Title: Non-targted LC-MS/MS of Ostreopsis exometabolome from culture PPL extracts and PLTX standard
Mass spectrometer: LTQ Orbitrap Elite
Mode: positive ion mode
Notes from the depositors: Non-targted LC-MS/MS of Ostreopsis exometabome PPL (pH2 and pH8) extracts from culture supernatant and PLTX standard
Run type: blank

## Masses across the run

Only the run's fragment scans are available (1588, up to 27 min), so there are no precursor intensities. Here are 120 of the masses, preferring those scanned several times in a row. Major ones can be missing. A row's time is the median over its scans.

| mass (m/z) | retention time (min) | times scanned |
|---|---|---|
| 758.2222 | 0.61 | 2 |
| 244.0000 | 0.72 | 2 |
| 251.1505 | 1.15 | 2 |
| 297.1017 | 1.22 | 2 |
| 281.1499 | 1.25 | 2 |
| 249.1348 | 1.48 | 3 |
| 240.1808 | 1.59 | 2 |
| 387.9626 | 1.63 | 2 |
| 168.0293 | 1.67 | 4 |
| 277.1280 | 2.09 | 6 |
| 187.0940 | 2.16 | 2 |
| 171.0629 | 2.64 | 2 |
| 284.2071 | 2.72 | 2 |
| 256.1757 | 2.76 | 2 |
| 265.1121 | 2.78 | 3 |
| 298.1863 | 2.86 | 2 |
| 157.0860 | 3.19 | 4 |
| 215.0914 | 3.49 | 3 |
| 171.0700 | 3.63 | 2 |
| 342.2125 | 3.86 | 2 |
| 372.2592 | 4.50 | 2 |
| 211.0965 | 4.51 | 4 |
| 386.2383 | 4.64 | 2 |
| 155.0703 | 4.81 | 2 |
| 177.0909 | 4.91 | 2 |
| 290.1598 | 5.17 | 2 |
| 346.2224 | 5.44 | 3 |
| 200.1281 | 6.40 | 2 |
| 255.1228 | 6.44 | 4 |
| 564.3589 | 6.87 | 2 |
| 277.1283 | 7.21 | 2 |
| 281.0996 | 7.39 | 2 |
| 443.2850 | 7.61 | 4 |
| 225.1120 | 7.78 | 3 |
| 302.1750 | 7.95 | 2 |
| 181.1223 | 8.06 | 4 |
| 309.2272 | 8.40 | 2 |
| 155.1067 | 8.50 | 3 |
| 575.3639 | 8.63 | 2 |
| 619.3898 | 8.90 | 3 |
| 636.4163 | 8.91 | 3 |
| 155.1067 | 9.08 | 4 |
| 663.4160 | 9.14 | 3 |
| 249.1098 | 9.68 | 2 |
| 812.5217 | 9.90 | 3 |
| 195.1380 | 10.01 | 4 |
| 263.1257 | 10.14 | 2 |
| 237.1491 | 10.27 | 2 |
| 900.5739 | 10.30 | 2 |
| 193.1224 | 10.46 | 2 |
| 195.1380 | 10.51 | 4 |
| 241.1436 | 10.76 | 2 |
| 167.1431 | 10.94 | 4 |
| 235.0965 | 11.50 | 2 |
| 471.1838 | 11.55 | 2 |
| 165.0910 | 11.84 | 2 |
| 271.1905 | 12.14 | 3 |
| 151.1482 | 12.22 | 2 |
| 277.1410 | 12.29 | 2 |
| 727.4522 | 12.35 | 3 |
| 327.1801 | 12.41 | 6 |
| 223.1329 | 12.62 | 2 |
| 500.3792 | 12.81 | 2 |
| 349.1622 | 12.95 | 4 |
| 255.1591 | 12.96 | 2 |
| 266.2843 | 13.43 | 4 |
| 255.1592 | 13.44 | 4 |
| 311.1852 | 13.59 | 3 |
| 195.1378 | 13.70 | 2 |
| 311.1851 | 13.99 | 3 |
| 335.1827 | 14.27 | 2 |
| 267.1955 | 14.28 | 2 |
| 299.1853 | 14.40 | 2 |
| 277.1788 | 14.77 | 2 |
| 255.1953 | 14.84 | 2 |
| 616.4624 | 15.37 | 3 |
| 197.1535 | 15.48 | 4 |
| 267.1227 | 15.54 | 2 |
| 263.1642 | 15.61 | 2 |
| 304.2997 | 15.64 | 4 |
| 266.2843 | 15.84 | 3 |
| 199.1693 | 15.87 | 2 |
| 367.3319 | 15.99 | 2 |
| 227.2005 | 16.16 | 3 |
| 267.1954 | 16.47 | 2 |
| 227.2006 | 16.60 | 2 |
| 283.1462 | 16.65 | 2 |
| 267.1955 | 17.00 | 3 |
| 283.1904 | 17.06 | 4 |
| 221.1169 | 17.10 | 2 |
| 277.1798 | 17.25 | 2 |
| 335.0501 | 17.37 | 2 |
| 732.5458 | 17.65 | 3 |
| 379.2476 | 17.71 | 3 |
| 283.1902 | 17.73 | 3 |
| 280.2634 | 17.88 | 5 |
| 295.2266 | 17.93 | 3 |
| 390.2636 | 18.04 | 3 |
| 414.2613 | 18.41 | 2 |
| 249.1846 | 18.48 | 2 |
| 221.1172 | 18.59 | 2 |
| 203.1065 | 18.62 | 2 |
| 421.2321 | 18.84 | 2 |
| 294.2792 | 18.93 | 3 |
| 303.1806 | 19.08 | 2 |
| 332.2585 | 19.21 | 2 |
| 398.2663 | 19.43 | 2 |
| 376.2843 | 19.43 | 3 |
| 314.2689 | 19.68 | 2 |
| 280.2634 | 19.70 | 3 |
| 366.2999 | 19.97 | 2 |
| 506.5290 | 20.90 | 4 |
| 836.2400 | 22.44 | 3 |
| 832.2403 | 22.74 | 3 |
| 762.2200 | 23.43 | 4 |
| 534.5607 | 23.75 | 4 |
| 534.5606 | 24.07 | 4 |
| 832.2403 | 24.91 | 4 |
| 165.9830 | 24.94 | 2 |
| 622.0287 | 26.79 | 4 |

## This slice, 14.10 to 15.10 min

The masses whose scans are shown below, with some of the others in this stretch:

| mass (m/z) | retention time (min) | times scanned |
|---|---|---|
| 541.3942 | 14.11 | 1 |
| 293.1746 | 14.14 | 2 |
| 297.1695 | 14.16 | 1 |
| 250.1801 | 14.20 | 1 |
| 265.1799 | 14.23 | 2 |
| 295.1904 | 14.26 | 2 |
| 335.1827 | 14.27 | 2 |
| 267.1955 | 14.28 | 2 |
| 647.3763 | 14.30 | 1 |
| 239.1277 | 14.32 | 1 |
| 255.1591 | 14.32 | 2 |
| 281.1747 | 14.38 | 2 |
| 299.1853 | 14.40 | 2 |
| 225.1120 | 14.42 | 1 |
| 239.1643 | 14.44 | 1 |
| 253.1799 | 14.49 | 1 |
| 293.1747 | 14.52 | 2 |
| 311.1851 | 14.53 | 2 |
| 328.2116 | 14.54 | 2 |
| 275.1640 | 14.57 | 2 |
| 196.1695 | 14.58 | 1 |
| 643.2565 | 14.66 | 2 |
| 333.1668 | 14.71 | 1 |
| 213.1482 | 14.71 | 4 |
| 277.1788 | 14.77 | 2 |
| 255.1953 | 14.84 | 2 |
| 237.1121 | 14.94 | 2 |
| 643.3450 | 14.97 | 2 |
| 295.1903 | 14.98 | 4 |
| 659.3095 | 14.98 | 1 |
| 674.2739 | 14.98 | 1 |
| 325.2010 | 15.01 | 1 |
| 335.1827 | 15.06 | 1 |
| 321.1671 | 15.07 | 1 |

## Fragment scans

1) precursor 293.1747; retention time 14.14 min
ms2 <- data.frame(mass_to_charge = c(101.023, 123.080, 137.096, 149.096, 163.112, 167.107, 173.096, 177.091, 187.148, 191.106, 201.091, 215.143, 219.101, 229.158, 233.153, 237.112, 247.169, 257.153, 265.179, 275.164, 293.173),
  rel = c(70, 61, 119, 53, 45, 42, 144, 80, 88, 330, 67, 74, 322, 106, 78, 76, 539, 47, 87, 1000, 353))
Composition C17H25O4+; not identified further.
Peaks: 293.173 precursor | 275.164 C17H23O3+ loss of H2O | 265.179 C16H25O3+ loss of CO | 257.153 C17H21O2+ loss of 2 H2O | 247.169 C16H23O2+ loss of CH2O2 | 237.112 C13H17O4+ loss of C4H8 | 233.153 C15H21O2+ loss of C2H4O2 | 229.158 C16H21O+ loss of CH2O2 + H2O | 219.101 C13H15O3+ loss of C4H10O | 215.143 C15H19O+ loss of C2H6O3 | 191.106 C12H15O2+ loss of C5H10O2 | 187.148 C14H19+ loss of C3H6O4 | 177.091 C11H13O2+ loss of C6H12O2 | 173.096 C12H13O+ loss of C5H12O3 | 167.107 C10H15O2+ loss of C7H10O2 | 163.112 C11H15O+ loss of C6H10O3 | 149.096 C10H13O+ loss of C7H12O3 | 137.096 C9H13O+ loss of C8H12O3 | 123.080 C8H11O+ loss of C9H14O3 | 101.023 C4H5O3+ loss of C13H20O

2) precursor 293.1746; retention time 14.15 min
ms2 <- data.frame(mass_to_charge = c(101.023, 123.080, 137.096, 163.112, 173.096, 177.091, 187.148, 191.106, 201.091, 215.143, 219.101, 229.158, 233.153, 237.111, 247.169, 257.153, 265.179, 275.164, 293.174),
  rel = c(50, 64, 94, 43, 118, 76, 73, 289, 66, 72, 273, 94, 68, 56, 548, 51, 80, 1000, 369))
Composition C17H25O4+; not identified further.
Peaks: 293.174 precursor | 275.164 C17H23O3+ loss of H2O | 265.179 C16H25O3+ loss of CO | 257.153 C17H21O2+ loss of 2 H2O | 247.169 C16H23O2+ loss of CH2O2 | 237.111 C13H17O4+ loss of C4H8 | 233.153 C15H21O2+ loss of C2H4O2 | 229.158 C16H21O+ loss of CH2O2 + H2O | 219.101 C13H15O3+ loss of C4H10O | 215.143 C15H19O+ loss of C2H6O3 | 191.106 C12H15O2+ loss of C5H10O2 | 187.148 C14H19+ loss of C3H6O4 | 177.091 C11H13O2+ loss of C6H12O2 | 173.096 C12H13O+ loss of C5H12O3 | 163.112 C11H15O+ loss of C6H10O3 | 137.096 C9H13O+ loss of C8H12O3 | 123.080 C8H11O+ loss of C9H14O3 | 101.023 C4H5O3+ loss of C13H20O

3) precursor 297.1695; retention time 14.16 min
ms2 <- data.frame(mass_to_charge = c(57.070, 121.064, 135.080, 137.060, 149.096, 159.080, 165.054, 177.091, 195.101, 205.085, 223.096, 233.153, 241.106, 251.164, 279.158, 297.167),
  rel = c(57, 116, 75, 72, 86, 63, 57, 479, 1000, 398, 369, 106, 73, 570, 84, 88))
Composition C16H25O5+; not identified further.
Peaks: 297.167 precursor | 279.158 C16H23O4+ loss of H2O | 251.164 C15H23O3+ loss of CH2O2 | 241.106 C12H17O5+ loss of C4H8 | 233.153 C15H21O2+ loss of CH2O2 + H2O | 223.096 C12H15O4+ loss of C4H10O | 195.101 C11H15O3+ loss of C5H10O2 | 177.091 C11H13O2+ loss of C5H12O3 | 165.054 C9H9O3+ loss of C7H16O2 | 159.080 C11H11O+ | 149.096 C10H13O+ loss of C6H12O4 | 137.060 C8H9O2+ loss of C8H16O3 | 135.080 C9H11O+ loss of C7H14O4 | 121.064 C8H9O+ loss of C8H16O4 | 57.070 C4H9+

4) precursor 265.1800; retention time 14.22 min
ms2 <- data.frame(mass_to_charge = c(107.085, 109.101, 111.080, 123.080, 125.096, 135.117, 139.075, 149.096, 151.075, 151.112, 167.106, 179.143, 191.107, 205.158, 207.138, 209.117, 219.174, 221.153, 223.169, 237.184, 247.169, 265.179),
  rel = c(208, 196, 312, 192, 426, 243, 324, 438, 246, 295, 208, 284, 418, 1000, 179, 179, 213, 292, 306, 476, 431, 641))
Composition C16H25O3+; not identified further.
Peaks: 265.179 precursor | 247.169 C16H23O2+ loss of H2O | 237.184 C15H25O2+ loss of CO | 223.169 C14H23O2+ loss of C2H2O | 221.153 C14H21O2+ loss of C2H4O | 219.174 C15H23O+ loss of CH2O2 | 209.117 C12H17O3+ loss of C4H8 | 207.138 C13H19O2+ loss of C3H6O | 205.158 C14H21O+ loss of C2H4O2 | 191.107 C12H15O2+ loss of C4H10O | 179.143 C12H19O+ loss of C4H6O2 | 167.106 C10H15O2+ loss of C6H10O | 151.112 C10H15O+ loss of C6H10O2 | 151.075 C9H11O2+ loss of C7H14O | 149.096 C10H13O+ loss of C6H12O2 | 139.075 C8H11O2+ loss of C8H14O | 135.117 C10H15+ loss of C6H10O3 | 125.096 C8H13O+ loss of C8H12O2 | 123.080 C8H11O+ loss of C8H14O2 | 111.080 C7H11O+ loss of C9H14O2 | 109.101 C8H13+ loss of C8H12O3 | 107.085 C8H11+ loss of C8H14O3

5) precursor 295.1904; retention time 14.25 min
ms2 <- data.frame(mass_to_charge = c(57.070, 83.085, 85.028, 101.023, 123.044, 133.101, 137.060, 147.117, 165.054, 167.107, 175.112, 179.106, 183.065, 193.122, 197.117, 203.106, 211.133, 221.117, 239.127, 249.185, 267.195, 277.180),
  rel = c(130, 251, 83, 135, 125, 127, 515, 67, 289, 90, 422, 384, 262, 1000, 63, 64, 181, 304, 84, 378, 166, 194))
Composition C17H27O4+; not identified further.
Peaks: 277.180 C17H25O3+ loss of H2O | 267.195 C16H27O3+ loss of CO | 249.185 C16H25O2+ loss of CH2O2 | 239.127 C13H19O4+ loss of C4H8 | 221.117 C13H17O3+ loss of C4H10O | 211.133 C12H19O3+ loss of C5H8O | 197.117 C11H17O3+ loss of C6H10O | 193.122 C12H17O2+ loss of C5H10O2 | 183.065 C9H11O4+ loss of C8H16 | 179.106 C11H15O2+ loss of C6H12O2 | 175.112 C12H15O+ loss of C5H12O3 | 167.107 C10H15O2+ loss of C7H12O2 | 165.054 C9H9O3+ loss of C8H18O | 147.117 C11H15+ loss of C6H12O4 | 137.060 C8H9O2+ loss of C9H18O2 | 133.101 C10H13+ loss of C7H14O4 | 123.044 C7H7O2+ loss of C10H20O2 | 101.023 C4H5O3+ loss of C13H22O | 85.028 C4H5O2+ | 83.085 C6H11+ | 57.070 C4H9+

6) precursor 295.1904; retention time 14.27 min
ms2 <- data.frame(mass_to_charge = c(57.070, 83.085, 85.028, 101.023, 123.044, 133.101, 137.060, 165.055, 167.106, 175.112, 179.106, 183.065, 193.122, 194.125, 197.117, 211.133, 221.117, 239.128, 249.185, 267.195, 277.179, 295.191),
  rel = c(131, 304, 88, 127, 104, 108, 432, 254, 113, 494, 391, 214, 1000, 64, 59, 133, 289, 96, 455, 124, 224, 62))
Composition C17H27O4+; not identified further.
Peaks: 295.191 precursor | 277.179 C17H25O3+ loss of H2O | 267.195 C16H27O3+ loss of CO | 249.185 C16H25O2+ loss of CH2O2 | 239.128 C13H19O4+ loss of C4H8 | 221.117 C13H17O3+ loss of C4H10O | 211.133 C12H19O3+ loss of C5H8O | 197.117 C11H17O3+ loss of C6H10O | 193.122 C12H17O2+ loss of C5H10O2 | 183.065 C9H11O4+ loss of C8H16 | 179.106 C11H15O2+ loss of C6H12O2 | 175.112 C12H15O+ loss of C5H12O3 | 167.106 C10H15O2+ loss of C7H12O2 | 165.055 C9H9O3+ loss of C8H18O | 137.060 C8H9O2+ loss of C9H18O2 | 133.101 C10H13+ loss of C7H14O4 | 123.044 C7H7O2+ loss of C10H20O2 | 101.023 C4H5O3+ loss of C13H22O | 85.028 C4H5O2+ | 83.085 C6H11+ | 57.070 C4H9+

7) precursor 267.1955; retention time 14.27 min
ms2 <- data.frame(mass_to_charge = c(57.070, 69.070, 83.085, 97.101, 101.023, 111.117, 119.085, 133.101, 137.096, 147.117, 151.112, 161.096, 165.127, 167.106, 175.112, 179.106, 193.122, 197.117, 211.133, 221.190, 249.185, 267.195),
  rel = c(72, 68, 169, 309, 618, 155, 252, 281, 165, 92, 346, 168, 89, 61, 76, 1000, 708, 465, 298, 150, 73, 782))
Composition C16H27O3+; not identified further.
Peaks: 267.195 precursor | 249.185 C16H25O2+ loss of H2O | 221.190 C15H25O+ loss of CH2O2 | 211.133 C12H19O3+ loss of C4H8 | 197.117 C11H17O3+ loss of C5H10 | 193.122 C12H17O2+ loss of C4H10O | 179.106 C11H15O2+ loss of C5H12O | 167.106 C10H15O2+ loss of C6H12O | 165.127 C11H17O+ loss of C5H10O2 | 151.112 C10H15O+ loss of C6H12O2 | 147.117 C11H15+ loss of C5H12O3 | 137.096 C9H13O+ loss of C7H14O2 | 133.101 C10H13+ loss of C6H14O3 | 119.085 C9H11+ loss of C7H16O3 | 111.117 C8H15+ loss of C8H12O3 | 101.023 C4H5O3+ loss of C12H22 | 97.101 C7H13+ loss of C9H14O3 | 83.085 C6H11+ loss of C10H16O3 | 69.070 C5H9+ loss of C11H18O3 | 57.070 C4H9+

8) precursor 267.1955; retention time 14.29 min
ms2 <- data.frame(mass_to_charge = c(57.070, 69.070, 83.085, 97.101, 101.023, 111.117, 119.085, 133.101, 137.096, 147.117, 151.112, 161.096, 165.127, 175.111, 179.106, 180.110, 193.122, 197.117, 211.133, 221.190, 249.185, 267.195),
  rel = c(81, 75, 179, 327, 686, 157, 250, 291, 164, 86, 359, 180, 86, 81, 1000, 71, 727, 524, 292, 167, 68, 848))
Composition C16H27O3+; not identified further.
Peaks: 267.195 precursor | 249.185 C16H25O2+ loss of H2O | 221.190 C15H25O+ loss of CH2O2 | 211.133 C12H19O3+ loss of C4H8 | 197.117 C11H17O3+ loss of C5H10 | 193.122 C12H17O2+ loss of C4H10O | 179.106 C11H15O2+ loss of C5H12O | 165.127 C11H17O+ loss of C5H10O2 | 151.112 C10H15O+ loss of C6H12O2 | 147.117 C11H15+ loss of C5H12O3 | 137.096 C9H13O+ loss of C7H14O2 | 133.101 C10H13+ loss of C6H14O3 | 119.085 C9H11+ loss of C7H16O3 | 111.117 C8H15+ loss of C8H12O3 | 101.023 C4H5O3+ loss of C12H22 | 97.101 C7H13+ loss of C9H14O3 | 83.085 C6H11+ loss of C10H16O3 | 69.070 C5H9+ loss of C11H18O3 | 57.070 C4H9+

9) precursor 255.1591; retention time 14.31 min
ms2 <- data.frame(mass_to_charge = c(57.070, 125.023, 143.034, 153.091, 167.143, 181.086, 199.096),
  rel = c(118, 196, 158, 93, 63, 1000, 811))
Composition C14H23O4+; not identified further.
Peaks: 199.096 C10H15O4+ loss of C4H8 | 181.086 C10H13O3+ loss of C4H10O | 167.143 C11H19O+ loss of C3H4O3 | 153.091 C9H13O2+ loss of C5H10O2 | 143.034 C6H7O4+ loss of C8H16 | 125.023 C6H5O3+ loss of C8H18O | 57.070 C4H9+ loss of C10H14O4

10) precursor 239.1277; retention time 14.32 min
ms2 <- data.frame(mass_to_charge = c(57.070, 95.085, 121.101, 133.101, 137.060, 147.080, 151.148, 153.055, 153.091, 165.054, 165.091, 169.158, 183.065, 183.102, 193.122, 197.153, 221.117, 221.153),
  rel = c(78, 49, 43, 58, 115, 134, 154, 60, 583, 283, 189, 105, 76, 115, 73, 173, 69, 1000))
Likely formula C13H18O4 ([M+H]+, ion C13H19O4+).
Peaks: 221.117 C13H17O3+ loss of H2O | 193.122 C12H17O2+ loss of CH2O2 | 183.102 C10H15O3+ loss of C3H4O | 183.065 C9H11O4+ loss of C4H8 | 165.091 C10H13O2+ loss of C3H6O2 | 165.054 C9H9O3+ loss of C4H10O | 153.091 C9H13O2+ loss of C4H6O2 | 153.055 C8H9O3+ loss of C5H10O | 151.148 C11H19+ loss of C2O4 | 147.080 C10H11O+ loss of C3H8O3 | 137.060 C8H9O2+ loss of C5H10O2 | 133.101 C10H13+ loss of C3H6O4 | 121.101 C9H13+ loss of C4H6O4 | 95.085 C7H11+ loss of C6H8O4 | 57.070 C4H9+ loss of C9H10O4

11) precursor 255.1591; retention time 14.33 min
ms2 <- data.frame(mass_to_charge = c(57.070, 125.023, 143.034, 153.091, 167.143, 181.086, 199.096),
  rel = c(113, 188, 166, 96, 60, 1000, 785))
Likely formula C14H22O4 ([M+H]+, ion C14H23O4+).
Peaks: 199.096 C10H15O4+ loss of C4H8 | 181.086 C10H13O3+ loss of C4H10O | 167.143 C11H19O+ loss of C3H4O3 | 153.091 C9H13O2+ loss of C5H10O2 | 143.034 C6H7O4+ loss of C8H16 | 125.023 C6H5O3+ loss of C8H18O | 57.070 C4H9+ loss of C10H14O4
Structure candidates for C14H22O4 [M+H]+, most likely first: dibutyl hex-3-ynedioate, CCCCOC(=O)CC#CCC(=O)OCCCC (6%) | dibutyl 2,3-dimethylidenebutanedioate, C=C(C(=C)C(=O)OCCCC)C(=O)OCCCC (5%) | not listed (89%)

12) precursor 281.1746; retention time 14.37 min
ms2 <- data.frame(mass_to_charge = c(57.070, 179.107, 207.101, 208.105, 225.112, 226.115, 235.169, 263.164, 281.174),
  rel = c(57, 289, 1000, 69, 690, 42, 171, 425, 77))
Composition C16H25O4+; not identified further.
Peaks: 281.174 precursor | 263.164 C16H23O3+ loss of H2O | 235.169 C15H23O2+ loss of CH2O2 | 225.112 C12H17O4+ loss of C4H8 | 207.101 C12H15O3+ loss of C4H10O | 179.107 C11H15O2+ loss of C5H10O2 | 57.070 C4H9+

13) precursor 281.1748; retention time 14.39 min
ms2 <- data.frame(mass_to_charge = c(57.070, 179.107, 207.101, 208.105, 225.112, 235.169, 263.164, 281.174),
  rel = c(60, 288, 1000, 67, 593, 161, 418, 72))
Composition C16H25O4+; not identified further.
Peaks: 281.174 precursor | 263.164 C16H23O3+ loss of H2O | 235.169 C15H23O2+ loss of CH2O2 | 225.112 C12H17O4+ loss of C4H8 | 207.101 C12H15O3+ loss of C4H10O | 179.107 C11H15O2+ loss of C5H10O2 | 57.070 C4H9+

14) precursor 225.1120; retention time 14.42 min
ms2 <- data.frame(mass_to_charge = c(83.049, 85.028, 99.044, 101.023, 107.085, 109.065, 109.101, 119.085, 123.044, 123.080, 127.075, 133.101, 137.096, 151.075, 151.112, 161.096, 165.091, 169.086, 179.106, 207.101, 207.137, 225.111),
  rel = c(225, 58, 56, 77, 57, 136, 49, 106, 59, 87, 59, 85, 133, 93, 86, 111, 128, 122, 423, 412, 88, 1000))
Composition C12H17O4+; not identified further.
Peaks: 225.111 precursor | 207.101 C12H15O3+ loss of H2O | 179.106 C11H15O2+ loss of CH2O2 | 169.086 C9H13O3+ loss of C3H4O | 165.091 C10H13O2+ loss of C2H4O2 | 161.096 C11H13O+ loss of CH2O2 + H2O | 151.112 C10H15O+ loss of C2H2O3 | 151.075 C9H11O2+ loss of C3H6O2 | 137.096 C9H13O+ loss of C3H4O3 | 133.101 C10H13+ loss of C2H4O4 | 127.075 C7H11O2+ loss of C5H6O2 | 123.080 C8H11O+ loss of C4H6O3 | 123.044 C7H7O2+ loss of C5H10O2 | 119.085 C9H11+ loss of C3H6O4 | 109.101 C8H13+ loss of C4H4O4 | 109.065 C7H9O+ loss of C5H8O3 | 107.085 C8H11+ loss of C4H6O4 | 101.023 C4H5O3+ loss of C8H12O | 99.044 C5H7O2+ loss of C7H10O2 | 85.028 C4H5O2+ loss of C8H12O2 | 83.049 C5H7O+ loss of C7H10O3

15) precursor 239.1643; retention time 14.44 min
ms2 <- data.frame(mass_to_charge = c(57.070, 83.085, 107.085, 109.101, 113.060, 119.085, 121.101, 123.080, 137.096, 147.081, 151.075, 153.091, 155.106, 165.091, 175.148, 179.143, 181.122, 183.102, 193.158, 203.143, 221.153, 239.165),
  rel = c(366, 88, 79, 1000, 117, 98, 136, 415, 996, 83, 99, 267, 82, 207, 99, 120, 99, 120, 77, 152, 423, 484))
Likely formula C14H22O3 ([M+H]+, ion C14H23O3+).
Peaks: 239.165 precursor | 221.153 C14H21O2+ loss of H2O | 203.143 C14H19O+ loss of 2 H2O | 193.158 C13H21O+ loss of CH2O2 | 181.122 C11H17O2+ loss of C3H6O | 179.143 C12H19O+ loss of C2H4O2 | 175.148 C13H19+ loss of CH2O2 + H2O | 165.091 C10H13O2+ loss of C4H10O | 155.106 C9H15O2+ loss of C5H8O | 153.091 C9H13O2+ loss of C5H10O | 151.075 C9H11O2+ loss of C5H12O | 137.096 C9H13O+ loss of C5H10O2 | 123.080 C8H11O+ loss of C6H12O2 | 121.101 C9H13+ loss of C5H10O3 | 119.085 C9H11+ loss of C5H12O3 | 113.060 C6H9O2+ loss of C8H14O | 109.101 C8H13+ loss of C6H10O3 | 107.085 C8H11+ loss of C6H12O3 | 83.085 C6H11+ loss of C8H12O3 | 57.070 C4H9+ loss of C10H14O3

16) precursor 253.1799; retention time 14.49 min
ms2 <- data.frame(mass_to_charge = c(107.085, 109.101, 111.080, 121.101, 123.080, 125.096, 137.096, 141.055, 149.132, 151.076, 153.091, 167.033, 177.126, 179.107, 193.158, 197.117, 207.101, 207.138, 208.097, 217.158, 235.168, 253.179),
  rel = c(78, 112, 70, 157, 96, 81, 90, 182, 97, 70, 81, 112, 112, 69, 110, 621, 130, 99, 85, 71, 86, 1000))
Composition C15H25O3+; not identified further.
Peaks: 253.179 precursor | 235.168 C15H23O2+ loss of H2O | 217.158 C15H21O+ loss of 2 H2O | 207.138 C13H19O2+ loss of C2H6O | 197.117 C11H17O3+ loss of C4H8 | 193.158 C13H21O+ loss of C2H4O2 | 179.107 C11H15O2+ loss of C4H10O | 177.126 C12H17O+ loss of C3H8O2 | 153.091 C9H13O2+ loss of C6H12O | 151.076 C9H11O2+ loss of C6H14O | 149.132 C11H17+ loss of C4H8O3 | 141.055 C7H9O3+ loss of C8H16 | 137.096 C9H13O+ loss of C6H12O2 | 125.096 C8H13O+ loss of C7H12O2 | 123.080 C8H11O+ loss of C7H14O2 | 121.101 C9H13+ loss of C6H12O3 | 111.080 C7H11O+ loss of C8H14O2 | 109.101 C8H13+ loss of C7H12O3 | 107.085 C8H11+ loss of C7H14O3

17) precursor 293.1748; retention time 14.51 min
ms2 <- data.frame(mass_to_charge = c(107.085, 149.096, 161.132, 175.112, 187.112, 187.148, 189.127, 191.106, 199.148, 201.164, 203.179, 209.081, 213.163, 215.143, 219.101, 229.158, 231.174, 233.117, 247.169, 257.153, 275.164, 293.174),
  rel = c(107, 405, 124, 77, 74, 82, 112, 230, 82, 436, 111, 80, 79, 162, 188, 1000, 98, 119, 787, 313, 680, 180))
Likely formula C17H24O4 ([M+H]+, ion C17H25O4+).
Peaks: 293.174 precursor | 275.164 C17H23O3+ loss of H2O | 257.153 C17H21O2+ loss of 2 H2O | 247.169 C16H23O2+ loss of CH2O2 | 233.117 C14H17O3+ loss of C3H8O | 231.174 C16H23O+ loss of CH2O3 | 229.158 C16H21O+ loss of CH2O2 + H2O | 219.101 C13H15O3+ loss of C4H10O | 215.143 C15H19O+ loss of C2H6O3 | 213.163 C16H21+ loss of CH4O4 | 209.081 C11H13O4+ loss of C6H12 | 203.179 C15H23+ loss of C2H2O4 | 201.164 C15H21+ loss of C2H4O4 | 199.148 C15H19+ loss of C2H6O4 | 191.106 C12H15O2+ loss of C5H10O2 | 189.127 C13H17O+ loss of C4H8O3 | 187.148 C14H19+ loss of C3H6O4 | 187.112 C13H15O+ loss of C4H10O3 | 175.112 C12H15O+ loss of C5H10O3 | 161.132 C12H17+ loss of C5H8O4 | 149.096 C10H13O+ loss of C7H12O3 | 107.085 C8H11+ loss of C9H14O4

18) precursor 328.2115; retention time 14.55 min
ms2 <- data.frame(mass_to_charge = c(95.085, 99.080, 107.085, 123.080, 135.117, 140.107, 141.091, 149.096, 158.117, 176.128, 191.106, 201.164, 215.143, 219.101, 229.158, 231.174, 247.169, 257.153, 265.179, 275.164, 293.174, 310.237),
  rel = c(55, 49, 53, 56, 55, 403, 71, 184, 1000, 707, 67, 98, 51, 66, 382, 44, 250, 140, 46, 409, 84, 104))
Composition C17H30NO5+; not identified further.
Peaks: 293.174 C17H25O4+ loss of H2O + NH3 | 275.164 C17H23O3+ loss of 2 H2O + NH3 | 265.179 C16H25O3+ loss of CH5NO2 | 257.153 C17H21O2+ | 247.169 C16H23O2+ | 231.174 C16H23O+ | 229.158 C16H21O+ | 215.143 C15H19O+ | 201.164 C15H21+ | 176.128 C8H18NO3+ loss of C9H12O2 | 158.117 C8H16NO2+ loss of C9H14O3 | 149.096 C10H13O+ loss of C7H17NO4 | 141.091 C8H13O2+ loss of C9H17NO3 | 135.117 C10H15+ loss of C7H15NO5 | 123.080 C8H11O+ | 107.085 C8H11+ | 99.080 C6H11O+ | 95.085 C7H11+

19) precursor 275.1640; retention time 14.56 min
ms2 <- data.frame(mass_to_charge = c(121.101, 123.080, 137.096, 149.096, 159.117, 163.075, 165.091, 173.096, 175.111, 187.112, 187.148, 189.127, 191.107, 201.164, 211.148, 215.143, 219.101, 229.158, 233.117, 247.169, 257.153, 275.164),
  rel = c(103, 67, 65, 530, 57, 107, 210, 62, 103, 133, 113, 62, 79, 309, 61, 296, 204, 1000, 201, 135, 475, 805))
Level 3: related to the [M+H]+ ion of Terrecyclic Acid, C=C1C(=O)CC2C3CCC(C(=O)O)C12CC3(C)C, with +C2H2 (+26.0157 Da). So [M+H]+ of C17H22O3. Treat the relationship as a lead only.
Peaks: 275.164 precursor | 257.153 C17H21O2+ loss of H2O | 247.169 C16H23O2+ loss of CO | 229.158 C16H21O+ loss of CH2O2 | 219.101 C13H15O3+ loss of C4H8 | 215.143 C15H19O+ loss of C2H4O2 | 211.148 C16H19+ loss of CH2O2 + H2O | 201.164 C15H21+ loss of C2H2O3 | 191.107 C12H15O2+ loss of C5H8O | 189.127 C13H17O+ loss of C4H6O2 | 187.148 C14H19+ loss of C3H4O3 | 187.112 C13H15O+ loss of C4H8O2 | 175.111 C12H15O+ loss of C5H8O2 | 173.096 C12H13O+ loss of C5H10O2 | 165.091 C10H13O2+ loss of C7H10O | 159.117 C12H15+ loss of C5H8O3 | 149.096 C10H13O+ loss of C7H10O2 | 123.080 C8H11O+ loss of C9H12O2 | 121.101 C9H13+ loss of C8H10O3

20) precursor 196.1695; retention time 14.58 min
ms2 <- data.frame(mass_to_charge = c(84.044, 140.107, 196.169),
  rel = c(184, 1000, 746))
Likely formula C12H21NO ([M+H]+, ion C12H22NO+).
Peaks: 196.169 precursor | 140.107 C8H14NO+ loss of C4H8 | 84.044 C4H6NO+ loss of C8H16

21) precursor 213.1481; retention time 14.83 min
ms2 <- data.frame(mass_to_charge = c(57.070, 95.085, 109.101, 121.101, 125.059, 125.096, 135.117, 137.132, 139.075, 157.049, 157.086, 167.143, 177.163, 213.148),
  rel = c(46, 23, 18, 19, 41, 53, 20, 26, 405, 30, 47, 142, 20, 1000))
Composition C12H21O3+; not identified further.
Peaks: 213.148 precursor | 167.143 C11H19O+ loss of CH2O2 | 157.086 C8H13O3+ loss of C4H8 | 139.075 C8H11O2+ loss of C4H10O | 137.132 C10H17+ loss of C2H4O3 | 135.117 C10H15+ loss of C2H6O3 | 125.096 C8H13O+ loss of C4H8O2 | 125.059 C7H9O2+ loss of C5H12O | 121.101 C9H13+ loss of C3H8O3 | 109.101 C8H13+ loss of C4H8O3 | 95.085 C7H11+ loss of C5H10O3 | 57.070 C4H9+ loss of C8H12O3

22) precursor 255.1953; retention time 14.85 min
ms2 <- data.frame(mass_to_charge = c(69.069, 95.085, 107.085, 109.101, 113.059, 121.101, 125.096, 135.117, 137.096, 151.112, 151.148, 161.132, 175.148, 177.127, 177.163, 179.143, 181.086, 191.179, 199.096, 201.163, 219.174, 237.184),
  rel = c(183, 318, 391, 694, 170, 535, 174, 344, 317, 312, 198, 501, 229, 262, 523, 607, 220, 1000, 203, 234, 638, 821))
Composition C15H27O3+; not identified further.
Peaks: 237.184 C15H25O2+ loss of H2O | 219.174 C15H23O+ loss of 2 H2O | 201.163 C15H21+ loss of 3 H2O | 191.179 C14H23+ loss of CH2O2 + H2O | 179.143 C12H19O+ loss of C3H8O2 | 177.163 C13H21+ loss of C2H6O3 | 177.127 C12H17O+ | 175.148 C13H19+ | 161.132 C12H17+ | 151.148 C11H19+ loss of C4H8O3 | 151.112 C10H15O+ loss of C5H12O2 | 137.096 C9H13O+ loss of C6H14O2 | 135.117 C10H15+ loss of C5H12O3 | 125.096 C8H13O+ loss of C7H14O2 | 121.101 C9H13+ loss of C6H14O3 | 113.059 C6H9O2+ loss of C9H18O | 109.101 C8H13+ loss of C7H14O3 | 107.085 C8H11+ loss of C7H16O3 | 95.085 C7H11+ loss of C8H16O3 | 69.069 C5H9+ loss of C10H18O3

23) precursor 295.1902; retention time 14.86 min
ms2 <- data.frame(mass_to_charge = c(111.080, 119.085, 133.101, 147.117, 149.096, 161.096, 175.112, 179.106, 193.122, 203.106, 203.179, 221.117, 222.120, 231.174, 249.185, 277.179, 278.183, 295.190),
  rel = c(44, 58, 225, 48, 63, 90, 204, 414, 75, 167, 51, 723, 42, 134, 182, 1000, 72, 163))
Likely formula C17H26O4 ([M+H]+, ion C17H27O4+).
Peaks: 295.190 precursor | 277.179 C17H25O3+ loss of H2O | 249.185 C16H25O2+ loss of CH2O2 | 231.174 C16H23O+ loss of CH2O2 + H2O | 221.117 C13H17O3+ loss of C4H10O | 203.179 C15H23+ loss of C2H4O4 | 193.122 C12H17O2+ loss of C5H10O2 | 179.106 C11H15O2+ loss of C6H12O2 | 175.112 C12H15O+ loss of C5H12O3 | 161.096 C11H13O+ loss of C6H14O3 | 149.096 C10H13O+ loss of C7H14O3 | 147.117 C11H15+ loss of C6H12O4 | 133.101 C10H13+ loss of C7H14O4 | 119.085 C9H11+ loss of C8H16O4 | 111.080 C7H11O+ loss of C10H16O3
Structure candidates for C17H26O4 [M+H]+, most likely first: CC(C)(C)C1=CC(O)(CCC(=O)O)C=C(C(C)(C)C)C1=O (15%) | not listed (85%)

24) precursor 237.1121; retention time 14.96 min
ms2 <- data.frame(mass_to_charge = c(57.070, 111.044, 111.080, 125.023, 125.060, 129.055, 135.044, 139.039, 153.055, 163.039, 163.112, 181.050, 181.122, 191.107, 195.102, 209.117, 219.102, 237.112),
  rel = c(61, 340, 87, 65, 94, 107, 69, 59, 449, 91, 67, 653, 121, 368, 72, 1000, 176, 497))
Composition C13H17O4+; not identified further.
Peaks: 237.112 precursor | 219.102 C13H15O3+ loss of H2O | 209.117 C12H17O3+ loss of CO | 195.102 C11H15O3+ loss of C2H2O | 191.107 C12H15O2+ loss of CH2O2 | 181.122 C11H17O2+ loss of C2O2 | 181.050 C9H9O4+ loss of C4H8 | 163.112 C11H15O+ loss of C2H2O3 | 163.039 C9H7O3+ loss of C4H10O | 153.055 C8H9O3+ loss of C5H8O | 139.039 C7H7O3+ loss of C6H10O | 135.044 C8H7O2+ loss of C5H10O2 | 129.055 C6H9O3+ loss of C7H8O | 125.060 C7H9O2+ loss of C6H8O2 | 125.023 C6H5O3+ loss of C7H12O | 111.080 C7H11O+ loss of C6H6O3 | 111.044 C6H7O2+ loss of C7H10O2 | 57.070 C4H9+ loss of C9H8O4

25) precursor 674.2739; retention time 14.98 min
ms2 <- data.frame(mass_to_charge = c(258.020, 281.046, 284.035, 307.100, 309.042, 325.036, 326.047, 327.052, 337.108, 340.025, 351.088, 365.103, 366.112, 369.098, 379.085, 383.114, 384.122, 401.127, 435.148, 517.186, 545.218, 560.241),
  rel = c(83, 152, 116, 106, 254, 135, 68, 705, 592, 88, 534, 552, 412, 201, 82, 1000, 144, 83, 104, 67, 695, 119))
Candidate ion formulas, none certain: C33H44N3O10S+ 0.10.

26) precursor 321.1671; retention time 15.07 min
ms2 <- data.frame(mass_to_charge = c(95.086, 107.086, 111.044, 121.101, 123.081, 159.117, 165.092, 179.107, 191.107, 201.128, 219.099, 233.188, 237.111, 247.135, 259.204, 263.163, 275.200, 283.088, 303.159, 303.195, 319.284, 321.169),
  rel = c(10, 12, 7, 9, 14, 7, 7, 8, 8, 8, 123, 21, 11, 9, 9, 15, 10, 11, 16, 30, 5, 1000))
Fragments with one fitting formula: 159.117 C12H15+, 123.081 C8H11O+, 121.101 C9H13+, 111.044 C6H7O2+, 107.086 C8H11+.

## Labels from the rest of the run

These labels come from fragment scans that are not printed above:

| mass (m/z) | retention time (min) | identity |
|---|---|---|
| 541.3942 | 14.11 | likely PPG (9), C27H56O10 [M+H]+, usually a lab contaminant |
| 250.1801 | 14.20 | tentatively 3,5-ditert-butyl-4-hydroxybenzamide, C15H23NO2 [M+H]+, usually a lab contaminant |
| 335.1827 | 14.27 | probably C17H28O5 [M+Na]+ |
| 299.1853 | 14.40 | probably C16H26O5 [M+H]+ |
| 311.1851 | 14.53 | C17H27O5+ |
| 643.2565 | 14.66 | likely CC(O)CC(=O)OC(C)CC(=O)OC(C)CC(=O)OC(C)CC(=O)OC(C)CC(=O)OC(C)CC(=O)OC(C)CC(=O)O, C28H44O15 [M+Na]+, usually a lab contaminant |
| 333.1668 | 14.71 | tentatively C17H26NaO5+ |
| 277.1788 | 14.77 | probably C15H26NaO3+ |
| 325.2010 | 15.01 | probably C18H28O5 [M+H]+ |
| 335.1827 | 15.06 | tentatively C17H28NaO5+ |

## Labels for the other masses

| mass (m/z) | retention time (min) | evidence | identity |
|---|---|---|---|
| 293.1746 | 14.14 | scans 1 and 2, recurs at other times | C17H25O4+ (perhaps background, or a peak's tail) |
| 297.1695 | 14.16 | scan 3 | C16H25O5+ |
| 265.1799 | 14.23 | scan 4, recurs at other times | C16H25O3+ (perhaps background, or a peak's tail) |
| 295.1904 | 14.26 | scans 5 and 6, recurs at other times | C17H27O4+ (perhaps background, or a peak's tail) |
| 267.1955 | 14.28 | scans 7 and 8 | C16H27O3+ |
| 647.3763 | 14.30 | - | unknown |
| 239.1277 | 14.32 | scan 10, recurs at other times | probably C13H18O4 [M+H]+ (perhaps background, or a peak's tail) |
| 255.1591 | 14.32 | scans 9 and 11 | probably C14H22O4 [M+H]+ |
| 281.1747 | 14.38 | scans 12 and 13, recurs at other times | C16H25O4+ (perhaps background, or a peak's tail) |
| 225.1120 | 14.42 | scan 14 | C12H17O4+ |
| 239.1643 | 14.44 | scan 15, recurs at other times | probably C14H22O3 [M+H]+ (perhaps background, or a peak's tail) |
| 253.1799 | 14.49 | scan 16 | C15H25O3+ |
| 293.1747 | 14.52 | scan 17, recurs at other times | probably C17H24O4 [M+H]+ (perhaps background, or a peak's tail) |
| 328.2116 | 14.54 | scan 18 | C17H30NO5+ |
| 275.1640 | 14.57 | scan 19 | probably C17H22O3 [M+H]+ |
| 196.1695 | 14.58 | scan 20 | probably C12H21NO [M+H]+ |
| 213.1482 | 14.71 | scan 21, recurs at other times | C12H21O3+ (perhaps background, or a peak's tail) |
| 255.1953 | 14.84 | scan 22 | C15H27O3+ |
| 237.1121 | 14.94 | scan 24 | C13H17O4+ |
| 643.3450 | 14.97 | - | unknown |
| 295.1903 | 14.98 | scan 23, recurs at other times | probably C17H26O4 [M+H]+ (perhaps background, or a peak's tail) |
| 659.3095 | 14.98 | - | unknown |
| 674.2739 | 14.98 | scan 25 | unknown |
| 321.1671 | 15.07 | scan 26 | unknown |